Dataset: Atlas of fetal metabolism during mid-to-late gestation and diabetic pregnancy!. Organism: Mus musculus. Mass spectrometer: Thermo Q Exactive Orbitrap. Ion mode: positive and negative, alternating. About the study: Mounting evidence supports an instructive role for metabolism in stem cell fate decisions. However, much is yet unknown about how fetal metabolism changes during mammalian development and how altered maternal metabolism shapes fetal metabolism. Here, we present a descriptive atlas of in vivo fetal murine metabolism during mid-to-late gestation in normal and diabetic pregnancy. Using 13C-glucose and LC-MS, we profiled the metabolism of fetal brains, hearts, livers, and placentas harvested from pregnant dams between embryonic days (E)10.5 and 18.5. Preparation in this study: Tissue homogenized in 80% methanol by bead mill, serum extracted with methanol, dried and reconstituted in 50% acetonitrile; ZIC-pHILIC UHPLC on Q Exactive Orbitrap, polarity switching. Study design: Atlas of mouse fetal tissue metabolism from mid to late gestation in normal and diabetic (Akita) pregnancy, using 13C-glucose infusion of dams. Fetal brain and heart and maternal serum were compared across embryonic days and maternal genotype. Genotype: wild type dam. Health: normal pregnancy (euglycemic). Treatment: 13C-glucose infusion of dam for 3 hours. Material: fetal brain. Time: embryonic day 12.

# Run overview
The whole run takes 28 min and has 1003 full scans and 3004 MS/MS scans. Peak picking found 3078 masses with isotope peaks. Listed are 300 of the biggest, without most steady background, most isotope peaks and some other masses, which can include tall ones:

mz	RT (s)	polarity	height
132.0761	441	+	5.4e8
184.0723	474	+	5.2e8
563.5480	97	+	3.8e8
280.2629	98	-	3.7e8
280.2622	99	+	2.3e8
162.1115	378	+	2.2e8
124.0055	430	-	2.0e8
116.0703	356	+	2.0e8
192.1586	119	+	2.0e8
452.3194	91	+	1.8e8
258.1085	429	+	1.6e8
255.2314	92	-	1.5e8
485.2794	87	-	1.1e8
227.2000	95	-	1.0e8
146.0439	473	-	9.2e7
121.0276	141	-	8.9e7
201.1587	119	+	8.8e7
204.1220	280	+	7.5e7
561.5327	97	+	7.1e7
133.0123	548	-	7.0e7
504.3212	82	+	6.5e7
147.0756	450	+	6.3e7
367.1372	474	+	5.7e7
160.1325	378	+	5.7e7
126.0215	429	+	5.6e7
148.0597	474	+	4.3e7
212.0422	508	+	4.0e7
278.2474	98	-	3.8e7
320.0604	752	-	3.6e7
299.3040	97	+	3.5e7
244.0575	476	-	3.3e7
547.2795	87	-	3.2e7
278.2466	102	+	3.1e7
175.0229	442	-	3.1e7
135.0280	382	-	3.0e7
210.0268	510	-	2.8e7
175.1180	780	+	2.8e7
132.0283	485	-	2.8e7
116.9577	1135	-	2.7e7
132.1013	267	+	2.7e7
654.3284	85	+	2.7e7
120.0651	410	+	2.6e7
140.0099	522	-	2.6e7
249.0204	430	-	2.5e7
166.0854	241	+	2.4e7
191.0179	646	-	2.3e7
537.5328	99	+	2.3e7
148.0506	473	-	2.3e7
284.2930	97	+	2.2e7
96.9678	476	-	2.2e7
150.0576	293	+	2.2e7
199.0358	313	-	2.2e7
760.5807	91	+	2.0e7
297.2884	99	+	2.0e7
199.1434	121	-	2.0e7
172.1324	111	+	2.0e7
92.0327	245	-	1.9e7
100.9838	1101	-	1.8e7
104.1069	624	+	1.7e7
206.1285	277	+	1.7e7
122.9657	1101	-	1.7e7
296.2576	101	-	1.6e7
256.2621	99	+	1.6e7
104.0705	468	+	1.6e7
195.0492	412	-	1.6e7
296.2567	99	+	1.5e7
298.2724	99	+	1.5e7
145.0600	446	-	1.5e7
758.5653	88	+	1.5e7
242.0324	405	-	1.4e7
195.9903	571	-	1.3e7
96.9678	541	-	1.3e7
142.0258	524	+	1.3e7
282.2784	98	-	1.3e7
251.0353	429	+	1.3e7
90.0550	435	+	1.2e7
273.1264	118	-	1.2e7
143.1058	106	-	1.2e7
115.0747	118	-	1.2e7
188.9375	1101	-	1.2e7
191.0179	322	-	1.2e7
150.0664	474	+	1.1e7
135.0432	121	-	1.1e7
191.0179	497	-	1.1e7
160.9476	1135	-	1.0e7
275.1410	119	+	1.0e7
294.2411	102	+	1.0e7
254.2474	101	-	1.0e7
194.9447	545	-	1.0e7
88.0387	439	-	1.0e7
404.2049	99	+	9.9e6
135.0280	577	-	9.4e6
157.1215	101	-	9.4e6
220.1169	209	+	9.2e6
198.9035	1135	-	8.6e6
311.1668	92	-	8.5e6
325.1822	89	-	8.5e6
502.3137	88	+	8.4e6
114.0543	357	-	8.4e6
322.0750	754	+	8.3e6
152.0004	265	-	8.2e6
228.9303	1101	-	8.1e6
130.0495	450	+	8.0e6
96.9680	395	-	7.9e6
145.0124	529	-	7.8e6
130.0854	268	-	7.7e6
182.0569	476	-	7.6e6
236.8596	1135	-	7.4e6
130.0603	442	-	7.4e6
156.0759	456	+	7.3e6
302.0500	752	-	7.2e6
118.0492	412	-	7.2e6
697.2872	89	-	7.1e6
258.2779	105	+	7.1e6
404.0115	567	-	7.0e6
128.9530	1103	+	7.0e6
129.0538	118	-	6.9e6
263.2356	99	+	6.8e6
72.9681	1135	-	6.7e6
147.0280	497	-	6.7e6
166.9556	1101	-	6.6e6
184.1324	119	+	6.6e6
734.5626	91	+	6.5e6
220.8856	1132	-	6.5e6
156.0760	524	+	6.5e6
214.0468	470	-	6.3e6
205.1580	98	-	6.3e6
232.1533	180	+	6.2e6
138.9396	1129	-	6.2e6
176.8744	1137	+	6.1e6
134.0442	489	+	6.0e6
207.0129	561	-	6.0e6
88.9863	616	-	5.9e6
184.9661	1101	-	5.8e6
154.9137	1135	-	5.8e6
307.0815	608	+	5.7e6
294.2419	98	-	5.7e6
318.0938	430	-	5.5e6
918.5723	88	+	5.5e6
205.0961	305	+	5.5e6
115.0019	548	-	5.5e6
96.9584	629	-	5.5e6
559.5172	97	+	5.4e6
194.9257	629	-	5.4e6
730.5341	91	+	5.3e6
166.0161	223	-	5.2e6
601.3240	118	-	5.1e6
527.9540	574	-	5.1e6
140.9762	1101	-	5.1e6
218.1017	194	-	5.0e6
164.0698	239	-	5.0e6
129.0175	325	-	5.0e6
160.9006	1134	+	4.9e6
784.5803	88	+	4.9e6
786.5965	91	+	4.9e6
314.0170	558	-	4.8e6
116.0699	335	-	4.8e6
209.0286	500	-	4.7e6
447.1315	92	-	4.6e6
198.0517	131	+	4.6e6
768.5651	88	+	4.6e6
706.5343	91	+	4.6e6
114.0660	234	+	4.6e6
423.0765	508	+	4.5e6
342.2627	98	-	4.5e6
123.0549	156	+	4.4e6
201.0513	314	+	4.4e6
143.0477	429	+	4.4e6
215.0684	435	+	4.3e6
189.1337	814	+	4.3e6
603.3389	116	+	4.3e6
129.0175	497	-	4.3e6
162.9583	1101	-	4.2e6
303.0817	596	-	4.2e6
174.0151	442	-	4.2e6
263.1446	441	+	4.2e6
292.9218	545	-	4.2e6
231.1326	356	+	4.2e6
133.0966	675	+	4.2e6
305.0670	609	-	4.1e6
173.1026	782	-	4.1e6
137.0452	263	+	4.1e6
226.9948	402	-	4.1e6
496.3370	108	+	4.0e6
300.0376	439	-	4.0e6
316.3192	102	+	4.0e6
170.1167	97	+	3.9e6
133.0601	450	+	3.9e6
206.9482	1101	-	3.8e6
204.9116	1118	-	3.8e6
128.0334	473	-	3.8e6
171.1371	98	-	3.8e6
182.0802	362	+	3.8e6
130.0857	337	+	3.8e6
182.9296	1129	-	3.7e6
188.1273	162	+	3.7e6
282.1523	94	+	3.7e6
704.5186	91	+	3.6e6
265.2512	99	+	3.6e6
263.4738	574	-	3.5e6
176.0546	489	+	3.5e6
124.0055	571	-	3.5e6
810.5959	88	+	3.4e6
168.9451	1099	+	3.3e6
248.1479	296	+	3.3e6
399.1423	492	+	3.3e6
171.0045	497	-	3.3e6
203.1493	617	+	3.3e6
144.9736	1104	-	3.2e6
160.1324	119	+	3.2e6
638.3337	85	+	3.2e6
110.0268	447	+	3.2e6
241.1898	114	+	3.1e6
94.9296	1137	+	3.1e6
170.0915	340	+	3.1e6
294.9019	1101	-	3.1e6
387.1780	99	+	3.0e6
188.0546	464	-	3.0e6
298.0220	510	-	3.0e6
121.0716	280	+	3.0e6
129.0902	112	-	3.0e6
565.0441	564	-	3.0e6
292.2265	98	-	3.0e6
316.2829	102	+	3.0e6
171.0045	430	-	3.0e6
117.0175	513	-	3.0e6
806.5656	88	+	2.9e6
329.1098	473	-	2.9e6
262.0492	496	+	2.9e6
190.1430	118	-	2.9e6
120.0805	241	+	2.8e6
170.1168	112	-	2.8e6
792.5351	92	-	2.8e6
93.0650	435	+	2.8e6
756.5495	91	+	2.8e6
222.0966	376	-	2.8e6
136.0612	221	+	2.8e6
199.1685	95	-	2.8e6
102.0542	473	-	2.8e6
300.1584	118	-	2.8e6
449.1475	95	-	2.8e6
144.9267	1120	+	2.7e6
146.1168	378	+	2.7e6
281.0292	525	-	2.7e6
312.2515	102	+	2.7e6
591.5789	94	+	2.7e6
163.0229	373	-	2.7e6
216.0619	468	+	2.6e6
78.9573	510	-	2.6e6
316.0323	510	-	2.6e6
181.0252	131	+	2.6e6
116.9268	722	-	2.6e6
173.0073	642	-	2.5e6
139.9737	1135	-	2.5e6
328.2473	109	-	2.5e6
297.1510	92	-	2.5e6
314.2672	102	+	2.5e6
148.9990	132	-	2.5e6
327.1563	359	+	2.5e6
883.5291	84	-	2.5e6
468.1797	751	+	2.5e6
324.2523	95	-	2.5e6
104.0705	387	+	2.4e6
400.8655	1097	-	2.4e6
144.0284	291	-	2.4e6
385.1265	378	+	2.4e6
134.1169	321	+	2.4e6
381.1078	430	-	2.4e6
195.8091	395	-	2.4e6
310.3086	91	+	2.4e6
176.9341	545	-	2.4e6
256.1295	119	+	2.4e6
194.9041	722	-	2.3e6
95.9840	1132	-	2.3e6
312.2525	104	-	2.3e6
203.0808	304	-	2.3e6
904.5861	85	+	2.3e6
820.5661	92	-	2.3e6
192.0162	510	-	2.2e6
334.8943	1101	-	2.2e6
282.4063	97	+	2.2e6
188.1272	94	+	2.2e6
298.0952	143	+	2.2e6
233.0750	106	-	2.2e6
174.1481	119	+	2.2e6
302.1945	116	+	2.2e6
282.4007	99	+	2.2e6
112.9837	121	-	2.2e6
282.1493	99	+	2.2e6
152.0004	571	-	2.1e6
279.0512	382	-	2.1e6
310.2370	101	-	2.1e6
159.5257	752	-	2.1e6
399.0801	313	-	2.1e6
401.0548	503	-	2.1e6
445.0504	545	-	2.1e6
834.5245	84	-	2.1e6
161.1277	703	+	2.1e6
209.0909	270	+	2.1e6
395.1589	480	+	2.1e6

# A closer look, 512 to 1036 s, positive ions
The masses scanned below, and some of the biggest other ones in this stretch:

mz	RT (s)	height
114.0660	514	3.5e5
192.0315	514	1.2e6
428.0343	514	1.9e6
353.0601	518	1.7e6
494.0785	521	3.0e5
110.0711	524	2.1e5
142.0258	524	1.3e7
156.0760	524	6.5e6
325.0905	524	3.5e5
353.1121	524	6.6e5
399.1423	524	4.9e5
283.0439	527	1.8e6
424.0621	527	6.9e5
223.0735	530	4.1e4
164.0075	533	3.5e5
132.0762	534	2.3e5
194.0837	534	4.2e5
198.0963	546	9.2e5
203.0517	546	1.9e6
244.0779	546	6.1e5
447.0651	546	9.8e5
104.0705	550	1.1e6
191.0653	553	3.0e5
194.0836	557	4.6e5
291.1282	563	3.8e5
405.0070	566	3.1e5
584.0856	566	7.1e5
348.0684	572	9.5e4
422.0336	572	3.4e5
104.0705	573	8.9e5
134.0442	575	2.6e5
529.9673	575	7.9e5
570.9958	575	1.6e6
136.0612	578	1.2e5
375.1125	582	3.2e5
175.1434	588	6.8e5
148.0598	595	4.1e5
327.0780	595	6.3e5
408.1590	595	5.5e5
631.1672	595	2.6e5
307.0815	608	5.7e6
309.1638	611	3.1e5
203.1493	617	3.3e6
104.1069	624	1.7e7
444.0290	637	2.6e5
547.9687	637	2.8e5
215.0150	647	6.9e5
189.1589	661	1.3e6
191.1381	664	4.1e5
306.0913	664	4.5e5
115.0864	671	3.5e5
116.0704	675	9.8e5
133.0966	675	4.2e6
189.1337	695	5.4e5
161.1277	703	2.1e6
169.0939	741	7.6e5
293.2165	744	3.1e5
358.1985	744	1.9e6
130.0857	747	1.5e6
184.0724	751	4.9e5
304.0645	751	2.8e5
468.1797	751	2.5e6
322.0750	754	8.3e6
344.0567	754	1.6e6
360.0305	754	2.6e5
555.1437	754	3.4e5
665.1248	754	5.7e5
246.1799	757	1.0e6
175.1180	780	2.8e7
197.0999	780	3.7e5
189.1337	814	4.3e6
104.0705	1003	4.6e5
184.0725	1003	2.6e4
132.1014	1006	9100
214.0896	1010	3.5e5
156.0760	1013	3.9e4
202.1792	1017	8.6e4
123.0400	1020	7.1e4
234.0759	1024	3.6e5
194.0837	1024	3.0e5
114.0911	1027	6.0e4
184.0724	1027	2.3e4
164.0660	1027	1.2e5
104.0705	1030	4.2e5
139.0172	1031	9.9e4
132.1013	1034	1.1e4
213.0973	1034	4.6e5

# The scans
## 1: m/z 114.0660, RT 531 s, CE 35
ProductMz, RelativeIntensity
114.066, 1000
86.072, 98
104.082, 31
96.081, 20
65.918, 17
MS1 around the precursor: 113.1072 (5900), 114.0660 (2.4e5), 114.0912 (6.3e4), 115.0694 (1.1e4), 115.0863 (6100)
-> Likely formula C4H7N3O ([M+H]+, ion C4H8N3O+). A better scan would help confirm this.
Ranked candidates:
  Creatinine, CN1CC(=O)NC1=N as [M+H]+ (48%)
  Creatine, CN(CC(=O)O)C(=N)N as [M+H-H2O]+ (11%)
  something else (41%)
Assigned peaks:
  86.072 C3H8N3+ loss of CO
  114.066 precursor

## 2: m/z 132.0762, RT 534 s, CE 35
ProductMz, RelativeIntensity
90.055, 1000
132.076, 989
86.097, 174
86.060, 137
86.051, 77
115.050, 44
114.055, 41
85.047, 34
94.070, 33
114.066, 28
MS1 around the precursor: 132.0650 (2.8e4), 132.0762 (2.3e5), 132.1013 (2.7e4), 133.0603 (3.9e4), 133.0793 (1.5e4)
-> Tentatively Creatine, CN(CC(=O)O)C(=N)N (C4H9N3O2, [M+H]+). Likely class: Carboxylic acids and derivatives.
Ranked candidates for C4H9N3O2 [M+H]+:
  Creatine, CN(CC(=O)O)C(=N)N (67%)
  something else (33%)
Assigned peaks:
  90.055 C3H8NO2+ loss of CH2N2
  115.050 C4H7N2O2+ loss of NH3
  132.076 precursor

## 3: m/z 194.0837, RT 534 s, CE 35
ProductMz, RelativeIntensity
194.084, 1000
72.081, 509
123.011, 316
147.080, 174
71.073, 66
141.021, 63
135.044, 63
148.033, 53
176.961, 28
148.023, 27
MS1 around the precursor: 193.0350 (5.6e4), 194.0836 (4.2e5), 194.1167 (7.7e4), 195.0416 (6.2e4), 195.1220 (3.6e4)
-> Ion formula probably C7H16NO3S+.
Assigned peaks:
  72.081 C4H10N+
  123.011 C3H7O3S+ loss of C4H9N
  194.084 precursor

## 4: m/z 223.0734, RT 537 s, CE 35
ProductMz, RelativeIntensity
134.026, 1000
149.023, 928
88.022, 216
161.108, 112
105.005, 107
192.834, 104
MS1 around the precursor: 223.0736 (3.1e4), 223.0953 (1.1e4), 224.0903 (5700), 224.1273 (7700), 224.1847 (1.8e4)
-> [M+H]+ of C7H14N2O4S, probably Cystathionine, NC(CCSCC(N)C(=O)O)C(=O)O. Likely class: Carboxylic acids and derivatives.
Ranked candidates for C7H14N2O4S [M+H]+:
  Cystathionine, NC(CCSCC(N)C(=O)O)C(=O)O (89%)
  something else (11%)
Assigned peaks:
  88.022 C3H6NS+
  134.026 C4H8NO2S+ loss of C3H7NO2

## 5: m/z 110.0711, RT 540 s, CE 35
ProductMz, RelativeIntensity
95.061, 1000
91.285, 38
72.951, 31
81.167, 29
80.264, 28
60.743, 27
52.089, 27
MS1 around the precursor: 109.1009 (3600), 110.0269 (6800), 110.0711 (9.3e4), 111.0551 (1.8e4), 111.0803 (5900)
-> Ion formula C5H8N3+; adduct and structure open. A better scan would help confirm this.

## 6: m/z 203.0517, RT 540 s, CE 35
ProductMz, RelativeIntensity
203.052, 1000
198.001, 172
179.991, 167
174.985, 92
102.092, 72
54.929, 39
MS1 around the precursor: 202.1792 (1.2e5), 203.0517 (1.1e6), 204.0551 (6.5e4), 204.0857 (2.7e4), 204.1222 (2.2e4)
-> Ion formula probably C6H12NaO6+. Another ion of the same compound would help confirm this.

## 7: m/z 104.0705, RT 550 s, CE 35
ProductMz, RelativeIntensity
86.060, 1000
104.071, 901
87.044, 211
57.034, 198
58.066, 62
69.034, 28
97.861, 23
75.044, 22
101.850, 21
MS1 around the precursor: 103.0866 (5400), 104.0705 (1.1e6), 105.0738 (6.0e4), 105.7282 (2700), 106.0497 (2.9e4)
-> Tentatively 3-aminoisobutanoic acid, CC(CN)C(=O)O (C4H9NO2, [M+H]+).
Ranked candidates for C4H9NO2 [M+H]+:
  3-aminoisobutanoic acid, CC(CN)C(=O)O (61%)
  something else (39%)
Assigned peaks:
  57.034 C3H5O+ loss of CH5NO
  58.066 C3H8N+ loss of CH2O2
  86.060 C4H8NO+ loss of H2O
  87.044 C4H7O2+ loss of NH3
  104.071 precursor

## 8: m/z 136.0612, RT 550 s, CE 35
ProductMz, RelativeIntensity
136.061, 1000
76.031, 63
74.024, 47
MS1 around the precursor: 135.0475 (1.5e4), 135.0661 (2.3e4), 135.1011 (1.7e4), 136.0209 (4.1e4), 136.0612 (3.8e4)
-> Ion formula probably C5H6N5+. A better scan would help confirm this. The spectrum may be mixed.

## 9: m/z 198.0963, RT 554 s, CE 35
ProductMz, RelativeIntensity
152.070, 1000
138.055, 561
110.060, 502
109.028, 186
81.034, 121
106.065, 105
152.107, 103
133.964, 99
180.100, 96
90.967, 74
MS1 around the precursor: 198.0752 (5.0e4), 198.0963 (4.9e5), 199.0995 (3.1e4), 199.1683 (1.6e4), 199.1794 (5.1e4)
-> Ion formula probably C6H16NO6+. Some main peaks are unassigned, so the spectrum may be mixed.

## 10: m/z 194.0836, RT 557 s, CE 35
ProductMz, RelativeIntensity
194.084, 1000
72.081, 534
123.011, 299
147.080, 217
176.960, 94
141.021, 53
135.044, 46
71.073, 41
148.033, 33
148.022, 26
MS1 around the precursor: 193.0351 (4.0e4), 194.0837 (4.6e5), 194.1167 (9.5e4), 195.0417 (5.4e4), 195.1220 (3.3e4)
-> Ion formula probably C7H16NO3S+.
Assigned peaks:
  72.081 C4H10N+
  123.011 C3H7O3S+ loss of C4H9N
  194.084 precursor

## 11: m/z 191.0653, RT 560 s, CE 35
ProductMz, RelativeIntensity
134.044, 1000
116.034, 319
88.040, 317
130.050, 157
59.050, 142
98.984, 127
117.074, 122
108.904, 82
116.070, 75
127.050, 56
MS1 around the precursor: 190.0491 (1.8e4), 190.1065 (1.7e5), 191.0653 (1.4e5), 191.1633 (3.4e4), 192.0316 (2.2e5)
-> Tentatively Glycyl-dl-aspartic acid, NCC(=O)NC(CC(=O)O)C(=O)O or a related isomer (C6H10N2O5, [M+H]+). Likely class: Carboxylic acids and derivatives.
Assigned peaks:
  59.050 C3H7O+
  88.040 C3H6NO2+
  116.034 C4H6NO3+ loss of C2H5NO2
  116.070 C5H10NO2+ loss of CHNO3
  127.050 C5H7N2O2+ loss of CH2O2 + H2O
  130.050 C5H8NO3+ loss of CH3NO2
  134.044 C4H8NO4+ loss of C2H3NO

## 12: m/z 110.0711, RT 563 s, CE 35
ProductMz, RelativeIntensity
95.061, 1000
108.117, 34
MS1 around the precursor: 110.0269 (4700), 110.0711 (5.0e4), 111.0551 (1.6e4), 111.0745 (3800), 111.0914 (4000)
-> Ion formula probably C5H8N3+. A better scan would help confirm this.

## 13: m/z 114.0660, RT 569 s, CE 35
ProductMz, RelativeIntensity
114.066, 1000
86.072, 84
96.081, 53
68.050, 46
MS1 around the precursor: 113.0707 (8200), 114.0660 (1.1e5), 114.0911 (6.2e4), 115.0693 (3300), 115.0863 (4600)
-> Ion formula probably C4H8N3O+.

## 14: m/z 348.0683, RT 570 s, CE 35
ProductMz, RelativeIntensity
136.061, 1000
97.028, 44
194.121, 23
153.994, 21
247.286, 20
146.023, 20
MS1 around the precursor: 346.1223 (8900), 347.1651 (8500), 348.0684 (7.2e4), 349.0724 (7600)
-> Tentatively adenosine 5'-monophosphate, Nc1ncnc2c1ncn2C1OC(COP(=O)(O)O)C(O)C1O (C10H14N5O7P, [M+H]+).
Ranked candidates for C10H14N5O7P [M+H]+:
  adenosine 5'-monophosphate, Nc1ncnc2c1ncn2C1OC(COP(=O)(O)O)C(O)C1O (55%)
  2'-Adenylic acid, Nc1ncnc2c1ncn2C1OC(CO)C(O)C1OP(=O)(O)O (5%)
  Alpha-adenosine monophosphate, Nc1ncnc2ncn(C3OC(COP(=O)(O)O)C(O)C3O)c12 (3%)
  something else (37%)
Assigned peaks:
  97.028 C5H5O2+
  136.061 C5H6N5+

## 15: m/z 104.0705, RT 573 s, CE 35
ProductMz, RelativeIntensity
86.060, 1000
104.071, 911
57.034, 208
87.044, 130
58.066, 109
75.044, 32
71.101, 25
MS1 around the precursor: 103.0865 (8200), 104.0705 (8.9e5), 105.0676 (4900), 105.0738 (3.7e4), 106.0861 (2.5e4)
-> Tentatively 3-aminoisobutanoic acid, CC(CN)C(=O)O (C4H9NO2, [M+H]+).
Ranked candidates for C4H9NO2 [M+H]+:
  3-aminoisobutanoic acid, CC(CN)C(=O)O (62%)
  something else (38%)
Assigned peaks:
  57.034 C3H5O+ loss of CH5NO
  58.066 C3H8N+ loss of CH2O2
  86.060 C4H8NO+ loss of H2O
  87.044 C4H7O2+ loss of NH3
  104.071 precursor

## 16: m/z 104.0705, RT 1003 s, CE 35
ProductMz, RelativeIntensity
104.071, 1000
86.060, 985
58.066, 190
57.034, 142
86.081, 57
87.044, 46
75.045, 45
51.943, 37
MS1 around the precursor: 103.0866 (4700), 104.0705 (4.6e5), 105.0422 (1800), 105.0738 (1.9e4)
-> Tentatively 3-aminoisobutanoic acid, CC(CN)C(=O)O (C4H9NO2, [M+H]+).
Ranked candidates for C4H9NO2 [M+H]+:
  3-aminoisobutanoic acid, CC(CN)C(=O)O (62%)
  something else (38%)
Assigned peaks:
  57.034 C3H5O+ loss of CH5NO
  58.066 C3H8N+ loss of CH2O2
  75.045 C3H7O2+ loss of CH3N
  86.060 C4H8NO+ loss of H2O
  87.044 C4H7O2+ loss of NH3
  104.071 precursor

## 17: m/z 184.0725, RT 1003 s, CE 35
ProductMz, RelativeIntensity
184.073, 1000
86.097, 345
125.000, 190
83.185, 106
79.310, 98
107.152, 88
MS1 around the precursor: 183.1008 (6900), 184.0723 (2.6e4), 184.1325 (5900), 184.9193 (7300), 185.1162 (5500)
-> Ion formula C5H15NO4P+; adduct and structure open.
Assigned peaks:
  86.097 C5H12N+ loss of H3PO4
  125.000 C2H6O4P+ loss of C3H9N
  184.073 precursor

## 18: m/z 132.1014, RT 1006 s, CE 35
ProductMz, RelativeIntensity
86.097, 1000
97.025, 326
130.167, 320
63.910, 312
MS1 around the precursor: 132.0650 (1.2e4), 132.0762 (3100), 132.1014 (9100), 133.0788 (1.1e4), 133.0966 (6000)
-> Likely formula C6H13NO2 ([M+H]+, ion C6H14NO2+). Likely class: Carboxylic acids and derivatives. The spectrum may be mixed.
Ranked candidates for C6H13NO2 [M+H]+:
  Isoleucine, CCC(C)C(N)C(=O)O (27%)
  Leucine, CC(C)CC(N)C(=O)O (6%)
  something else (67%)
Assigned peaks:
  86.097 C5H12N+ loss of CH2O2

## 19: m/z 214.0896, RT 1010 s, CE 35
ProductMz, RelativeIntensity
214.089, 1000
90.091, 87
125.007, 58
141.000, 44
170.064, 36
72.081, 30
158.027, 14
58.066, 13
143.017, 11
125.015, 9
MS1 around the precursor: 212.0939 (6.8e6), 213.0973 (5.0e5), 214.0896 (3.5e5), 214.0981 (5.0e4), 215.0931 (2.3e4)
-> Ion formula probably C7H18NO4S+. The selected precursor is its M+2 isotope peak.

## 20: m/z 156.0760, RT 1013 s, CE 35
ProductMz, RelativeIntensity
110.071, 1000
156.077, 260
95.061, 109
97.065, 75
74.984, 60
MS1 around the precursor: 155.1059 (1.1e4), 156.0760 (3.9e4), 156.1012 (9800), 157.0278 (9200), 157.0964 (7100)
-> Likely formula C6H9N3O2 ([M+H]+, ion C6H10N3O2+).
Ranked candidates for C6H9N3O2 [M+H]+:
  histidine, NC(Cc1c[nH]cn1)C(=O)O (38%)
  Cc1ncc(N)n1CC(=O)O (in silico) (4%)
  3-(1-Pyrazolyl)-alanine, NC(Cn1cccn1)C(=O)O (3%)
  something else (55%)
Assigned peaks:
  95.061 C5H7N2+ loss of CH3NO2
  110.071 C5H8N3+ loss of CH2O2
  156.077 precursor

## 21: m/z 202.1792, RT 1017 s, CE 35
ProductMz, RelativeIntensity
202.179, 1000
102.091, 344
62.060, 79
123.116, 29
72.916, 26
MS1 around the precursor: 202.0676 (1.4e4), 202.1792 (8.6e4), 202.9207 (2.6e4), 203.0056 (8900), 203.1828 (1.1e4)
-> [M+H]+ of C11H23NO2, probably 4-Hydroxy-1-(2-hydroxyethyl)-2,2,6,6-tetramethylpiperidine, CC1(C)CC(O)CC(C)(C)N1CCO. Likely class: Piperidines.
Ranked candidates for C11H23NO2 [M+H]+:
  4-Hydroxy-1-(2-hydroxyethyl)-2,2,6,6-tetramethylpiperidine, CC1(C)CC(O)CC(C)(C)N1CCO (78%)
  1-(2-hydroxyethyl)-2,2,5,6-tetramethylpiperidin-4-ol, CC1C(O)CC(C)(C)N(CCO)C1C (4%)
  1-(2-hydroxyethyl)-2,2,5,5-tetramethylpiperidin-4-ol, CC1(C)CN(CCO)C(C)(C)CC1O (4%)
  something else (14%)
Assigned peaks:
  62.060 C2H8NO+
  102.091 C5H12NO+
  123.116 C9H15+
  202.179 precursor

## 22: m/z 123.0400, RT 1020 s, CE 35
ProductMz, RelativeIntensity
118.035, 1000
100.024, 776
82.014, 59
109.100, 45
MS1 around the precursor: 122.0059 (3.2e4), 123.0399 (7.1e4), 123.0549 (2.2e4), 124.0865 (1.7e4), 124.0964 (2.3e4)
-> Likely magnesium adduct ion: MgC4H7N2O+. A better scan would help confirm this.

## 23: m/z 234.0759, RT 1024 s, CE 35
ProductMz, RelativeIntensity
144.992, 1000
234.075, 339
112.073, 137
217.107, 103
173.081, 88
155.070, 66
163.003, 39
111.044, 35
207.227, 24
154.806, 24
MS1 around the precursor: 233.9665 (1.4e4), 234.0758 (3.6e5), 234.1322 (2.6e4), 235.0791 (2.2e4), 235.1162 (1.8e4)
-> Tentatively C[N+](C)(CCO)CCCS(=O)(=O)[O-] (C7H17NO4S, [M+Na]+). Likely class: Organic sulfonic acids and derivatives.
Ranked candidates for C7H17NO4S [M+Na]+:
  C[N+](C)(CCO)CCCS(=O)(=O)[O-] (59%)
  something else (41%)
Assigned peaks:
  112.073 C4H11NNaO+
  144.992 C3H6NaO3S+ loss of C4H11NO
  234.075 precursor

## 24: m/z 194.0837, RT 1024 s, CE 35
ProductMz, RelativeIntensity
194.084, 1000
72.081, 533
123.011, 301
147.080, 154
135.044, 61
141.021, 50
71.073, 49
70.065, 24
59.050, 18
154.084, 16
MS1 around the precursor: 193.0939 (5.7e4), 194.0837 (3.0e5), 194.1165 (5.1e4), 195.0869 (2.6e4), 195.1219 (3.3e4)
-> Ion formula probably C7H16NO3S+.
Assigned peaks:
  70.065 C4H8N+
  72.081 C4H10N+
  123.011 C3H7O3S+ loss of C4H9N
  194.084 precursor

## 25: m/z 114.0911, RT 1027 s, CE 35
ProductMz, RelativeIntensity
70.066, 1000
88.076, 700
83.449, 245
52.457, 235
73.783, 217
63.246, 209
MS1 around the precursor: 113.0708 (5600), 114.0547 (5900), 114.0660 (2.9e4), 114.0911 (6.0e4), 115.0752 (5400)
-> Likely formula C6H11NO ([M+H]+, ion C6H12NO+).
Ranked candidates for C6H13NO2 [M+H-H2O]+:
  4-(2-Hydroxyethyl)morpholine, OCCN1CCOCC1 (16%)
  something else (84%)
Assigned peaks:
  70.066 C4H8N+ loss of C2H4O
  88.076 C4H10NO+ loss of C2H2

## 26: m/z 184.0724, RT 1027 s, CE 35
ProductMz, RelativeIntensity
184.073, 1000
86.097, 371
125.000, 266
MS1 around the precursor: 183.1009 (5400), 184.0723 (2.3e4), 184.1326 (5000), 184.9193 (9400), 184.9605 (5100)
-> Ion formula C5H15NO4P+; adduct and structure open.
Assigned peaks:
  86.097 C5H12N+ loss of H3PO4
  125.000 C2H6O4P+ loss of C3H9N
  184.073 precursor

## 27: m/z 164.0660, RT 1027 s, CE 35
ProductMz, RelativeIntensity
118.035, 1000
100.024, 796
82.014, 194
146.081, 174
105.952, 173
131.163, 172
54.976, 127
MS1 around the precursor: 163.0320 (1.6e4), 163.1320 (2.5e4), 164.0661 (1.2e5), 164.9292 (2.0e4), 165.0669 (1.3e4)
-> Likely magnesium adduct ion: MgC6H10N3O+.

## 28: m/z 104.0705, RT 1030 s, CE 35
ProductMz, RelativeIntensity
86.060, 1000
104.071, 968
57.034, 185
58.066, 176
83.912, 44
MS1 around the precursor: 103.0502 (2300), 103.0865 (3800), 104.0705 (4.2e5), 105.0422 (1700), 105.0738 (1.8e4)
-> Tentatively 3-aminoisobutanoic acid, CC(CN)C(=O)O (C4H9NO2, [M+H]+).
Ranked candidates for C4H9NO2 [M+H]+:
  3-aminoisobutanoic acid, CC(CN)C(=O)O (62%)
  something else (38%)
Assigned peaks:
  57.034 C3H5O+ loss of CH5NO
  58.066 C3H8N+ loss of CH2O2
  86.060 C4H8NO+ loss of H2O
  104.071 precursor

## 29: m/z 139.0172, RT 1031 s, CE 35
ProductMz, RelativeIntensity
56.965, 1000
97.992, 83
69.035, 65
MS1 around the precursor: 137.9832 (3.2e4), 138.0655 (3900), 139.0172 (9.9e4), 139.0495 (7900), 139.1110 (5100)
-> Likely calcium adduct ion: CaC4H7N2O+. A better scan would help confirm this.

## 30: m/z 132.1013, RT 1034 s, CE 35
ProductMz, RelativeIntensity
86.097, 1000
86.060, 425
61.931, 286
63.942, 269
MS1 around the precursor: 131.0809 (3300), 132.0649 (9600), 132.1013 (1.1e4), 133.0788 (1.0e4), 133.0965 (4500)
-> Likely formula C6H13NO2 ([M+H]+, ion C6H14NO2+). Likely class: Carboxylic acids and derivatives. The spectrum may be mixed.
Ranked candidates for C6H13NO2 [M+H]+:
  Leucine, CC(C)CC(N)C(=O)O (10%)
  something else (90%)
Assigned peaks:
  86.060 C4H8NO+ loss of C2H6O
  86.097 C5H12N+ loss of CH2O2

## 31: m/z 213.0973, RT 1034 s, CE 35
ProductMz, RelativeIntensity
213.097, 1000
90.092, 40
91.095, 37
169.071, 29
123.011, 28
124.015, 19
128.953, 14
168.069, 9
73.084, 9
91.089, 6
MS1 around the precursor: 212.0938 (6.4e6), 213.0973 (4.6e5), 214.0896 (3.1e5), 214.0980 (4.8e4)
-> Ion formula C7H18NO4S+; adduct and structure open. The selected precursor is its M+1 isotope peak.

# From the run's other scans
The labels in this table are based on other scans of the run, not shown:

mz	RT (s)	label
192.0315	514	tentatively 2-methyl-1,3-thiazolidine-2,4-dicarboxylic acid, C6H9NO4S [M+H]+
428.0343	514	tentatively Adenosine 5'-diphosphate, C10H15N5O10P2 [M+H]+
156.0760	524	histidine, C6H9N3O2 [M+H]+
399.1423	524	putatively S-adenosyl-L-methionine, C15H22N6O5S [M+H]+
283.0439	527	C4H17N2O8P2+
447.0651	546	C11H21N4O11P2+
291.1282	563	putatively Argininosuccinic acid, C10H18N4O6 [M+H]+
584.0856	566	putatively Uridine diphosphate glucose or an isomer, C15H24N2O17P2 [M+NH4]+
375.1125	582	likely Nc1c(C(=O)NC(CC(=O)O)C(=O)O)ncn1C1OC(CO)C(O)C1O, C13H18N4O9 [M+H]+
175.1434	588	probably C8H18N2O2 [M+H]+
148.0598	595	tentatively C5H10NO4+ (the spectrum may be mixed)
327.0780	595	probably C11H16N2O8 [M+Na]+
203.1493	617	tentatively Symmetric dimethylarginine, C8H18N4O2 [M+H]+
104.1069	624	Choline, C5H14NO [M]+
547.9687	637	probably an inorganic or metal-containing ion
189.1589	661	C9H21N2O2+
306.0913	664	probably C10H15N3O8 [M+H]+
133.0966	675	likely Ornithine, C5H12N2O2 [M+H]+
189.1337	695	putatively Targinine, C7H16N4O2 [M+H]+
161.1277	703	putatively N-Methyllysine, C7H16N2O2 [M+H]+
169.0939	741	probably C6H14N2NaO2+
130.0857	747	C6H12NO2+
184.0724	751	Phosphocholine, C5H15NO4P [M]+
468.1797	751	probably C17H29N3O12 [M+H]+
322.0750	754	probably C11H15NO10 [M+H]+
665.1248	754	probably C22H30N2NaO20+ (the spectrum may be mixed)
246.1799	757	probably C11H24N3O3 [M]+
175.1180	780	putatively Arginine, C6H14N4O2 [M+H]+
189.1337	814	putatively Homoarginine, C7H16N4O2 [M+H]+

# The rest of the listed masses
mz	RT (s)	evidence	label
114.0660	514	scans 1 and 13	probably C4H7N3O [M+H]+
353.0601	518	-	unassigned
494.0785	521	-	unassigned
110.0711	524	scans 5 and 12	probably C5H8N3+
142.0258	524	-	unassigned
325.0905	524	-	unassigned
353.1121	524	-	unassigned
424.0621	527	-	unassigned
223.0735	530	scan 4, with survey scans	probably an isotope peak of 221.0758, and not the ion that its scan alone suggests
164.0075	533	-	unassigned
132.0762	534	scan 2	tentatively Creatine, C4H9N3O2 [M+H]+
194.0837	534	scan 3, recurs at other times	tentatively C7H16NO3S+ (perhaps background, or a peak's tail)
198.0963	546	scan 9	tentatively C6H16NO6+ (the spectrum may be mixed)
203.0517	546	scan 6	tentatively C6H12NaO6+
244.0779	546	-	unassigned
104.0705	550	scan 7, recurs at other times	tentatively 3-aminoisobutanoic acid, C4H9NO2 [M+H]+ (perhaps background, or a peak's tail)
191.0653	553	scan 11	tentatively Glycyl-dl-aspartic acid or an isomer, C6H10N2O5 [M+H]+
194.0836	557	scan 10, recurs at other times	tentatively C7H16NO3S+ (perhaps background, or a peak's tail)
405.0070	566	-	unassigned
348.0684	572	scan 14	tentatively adenosine 5'-monophosphate, C10H14N5O7P [M+H]+
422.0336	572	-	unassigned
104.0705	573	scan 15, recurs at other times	tentatively 3-aminoisobutanoic acid, C4H9NO2 [M+H]+ (perhaps background, or a peak's tail)
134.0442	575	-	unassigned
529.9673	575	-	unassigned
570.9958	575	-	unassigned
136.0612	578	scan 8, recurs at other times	tentatively C5H6N5+ (the spectrum may be mixed) (perhaps background, or a peak's tail)
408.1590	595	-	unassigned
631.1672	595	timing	probably [2M+Na]+ of the molecule that gives 327.0780 (C11H16N2O8)
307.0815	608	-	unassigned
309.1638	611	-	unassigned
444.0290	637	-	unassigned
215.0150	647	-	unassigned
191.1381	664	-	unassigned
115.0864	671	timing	probably [M+H-H2O]+ of the molecule that gives 133.0966 (likely Ornithine)
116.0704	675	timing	probably [M+H-NH3]+ of the molecule that gives 133.0966 (likely Ornithine)
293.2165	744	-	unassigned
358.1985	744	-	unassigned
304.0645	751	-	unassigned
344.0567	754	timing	probably [M+Na]+ of the molecule that gives 322.0750 (C11H15NO10)
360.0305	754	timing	probably [M+K]+ of the molecule that gives 322.0750 (C11H15NO10)
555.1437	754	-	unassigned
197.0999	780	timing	probably [M+Na]+ of the molecule that gives 175.1180 (putatively Arginine)
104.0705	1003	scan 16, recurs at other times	tentatively 3-aminoisobutanoic acid, C4H9NO2 [M+H]+ (perhaps background, or a peak's tail)
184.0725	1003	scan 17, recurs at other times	C5H15NO4P+ (perhaps background, or a peak's tail)
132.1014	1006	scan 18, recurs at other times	probably C6H13NO2 [M+H]+ (the spectrum may be mixed) (perhaps background, or a peak's tail)
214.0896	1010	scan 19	perhaps an isotope peak of C7H18NO4S+
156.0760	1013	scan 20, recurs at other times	probably C6H9N3O2 [M+H]+ (perhaps background, or a peak's tail)
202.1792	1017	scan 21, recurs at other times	likely 4-Hydroxy-1-(2-hydroxyethyl)-2,2,6,6-tetramethylpiperidine, C11H23NO2 [M+H]+, usually a lab contaminant (perhaps background, or a peak's tail)
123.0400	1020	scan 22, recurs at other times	probably a magnesium adduct ion (perhaps background, or a peak's tail)
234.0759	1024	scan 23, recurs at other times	tentatively C[N+](C)(CCO)CCCS(=O)(=O)[O-], C7H17NO4S [M+Na]+, usually a lab contaminant (perhaps background, or a peak's tail)
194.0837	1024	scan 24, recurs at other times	tentatively C7H16NO3S+ (perhaps background, or a peak's tail)
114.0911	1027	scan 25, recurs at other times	probably C6H11NO [M+H]+ (perhaps background, or a peak's tail)
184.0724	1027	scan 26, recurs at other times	C5H15NO4P+ (perhaps background, or a peak's tail)
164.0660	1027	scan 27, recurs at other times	probably a magnesium adduct ion (perhaps background, or a peak's tail)
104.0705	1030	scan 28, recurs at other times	tentatively 3-aminoisobutanoic acid, C4H9NO2 [M+H]+ (perhaps background, or a peak's tail)
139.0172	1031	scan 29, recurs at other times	probably a calcium adduct ion (perhaps background, or a peak's tail)
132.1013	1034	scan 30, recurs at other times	probably C6H13NO2 [M+H]+ (the spectrum may be mixed) (perhaps background, or a peak's tail)
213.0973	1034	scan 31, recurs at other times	perhaps an isotope peak of C7H18NO4S+ (perhaps background, or a peak's tail)

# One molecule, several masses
- At 595 s, 2 masses probably come from one molecule, C11H16N2O8: 327.0780 [M+Na]+ and 631.1672 [2M+Na]+.
- At 675 s, 3 masses probably come from one molecule, likely Ornithine (C5H12N2O2): 133.0966 [M+H]+, 115.0864 [M+H-H2O]+ and 116.0704 [M+H-NH3]+.
- At 754 s, 3 masses probably come from one molecule, C11H15NO10: 322.0750 [M+H]+, 344.0567 [M+Na]+ and 360.0305 [M+K]+.
- At 780 s, 2 masses probably come from one molecule, putatively Arginine (C6H14N4O2): 175.1180 [M+H]+ and 197.0999 [M+Na]+.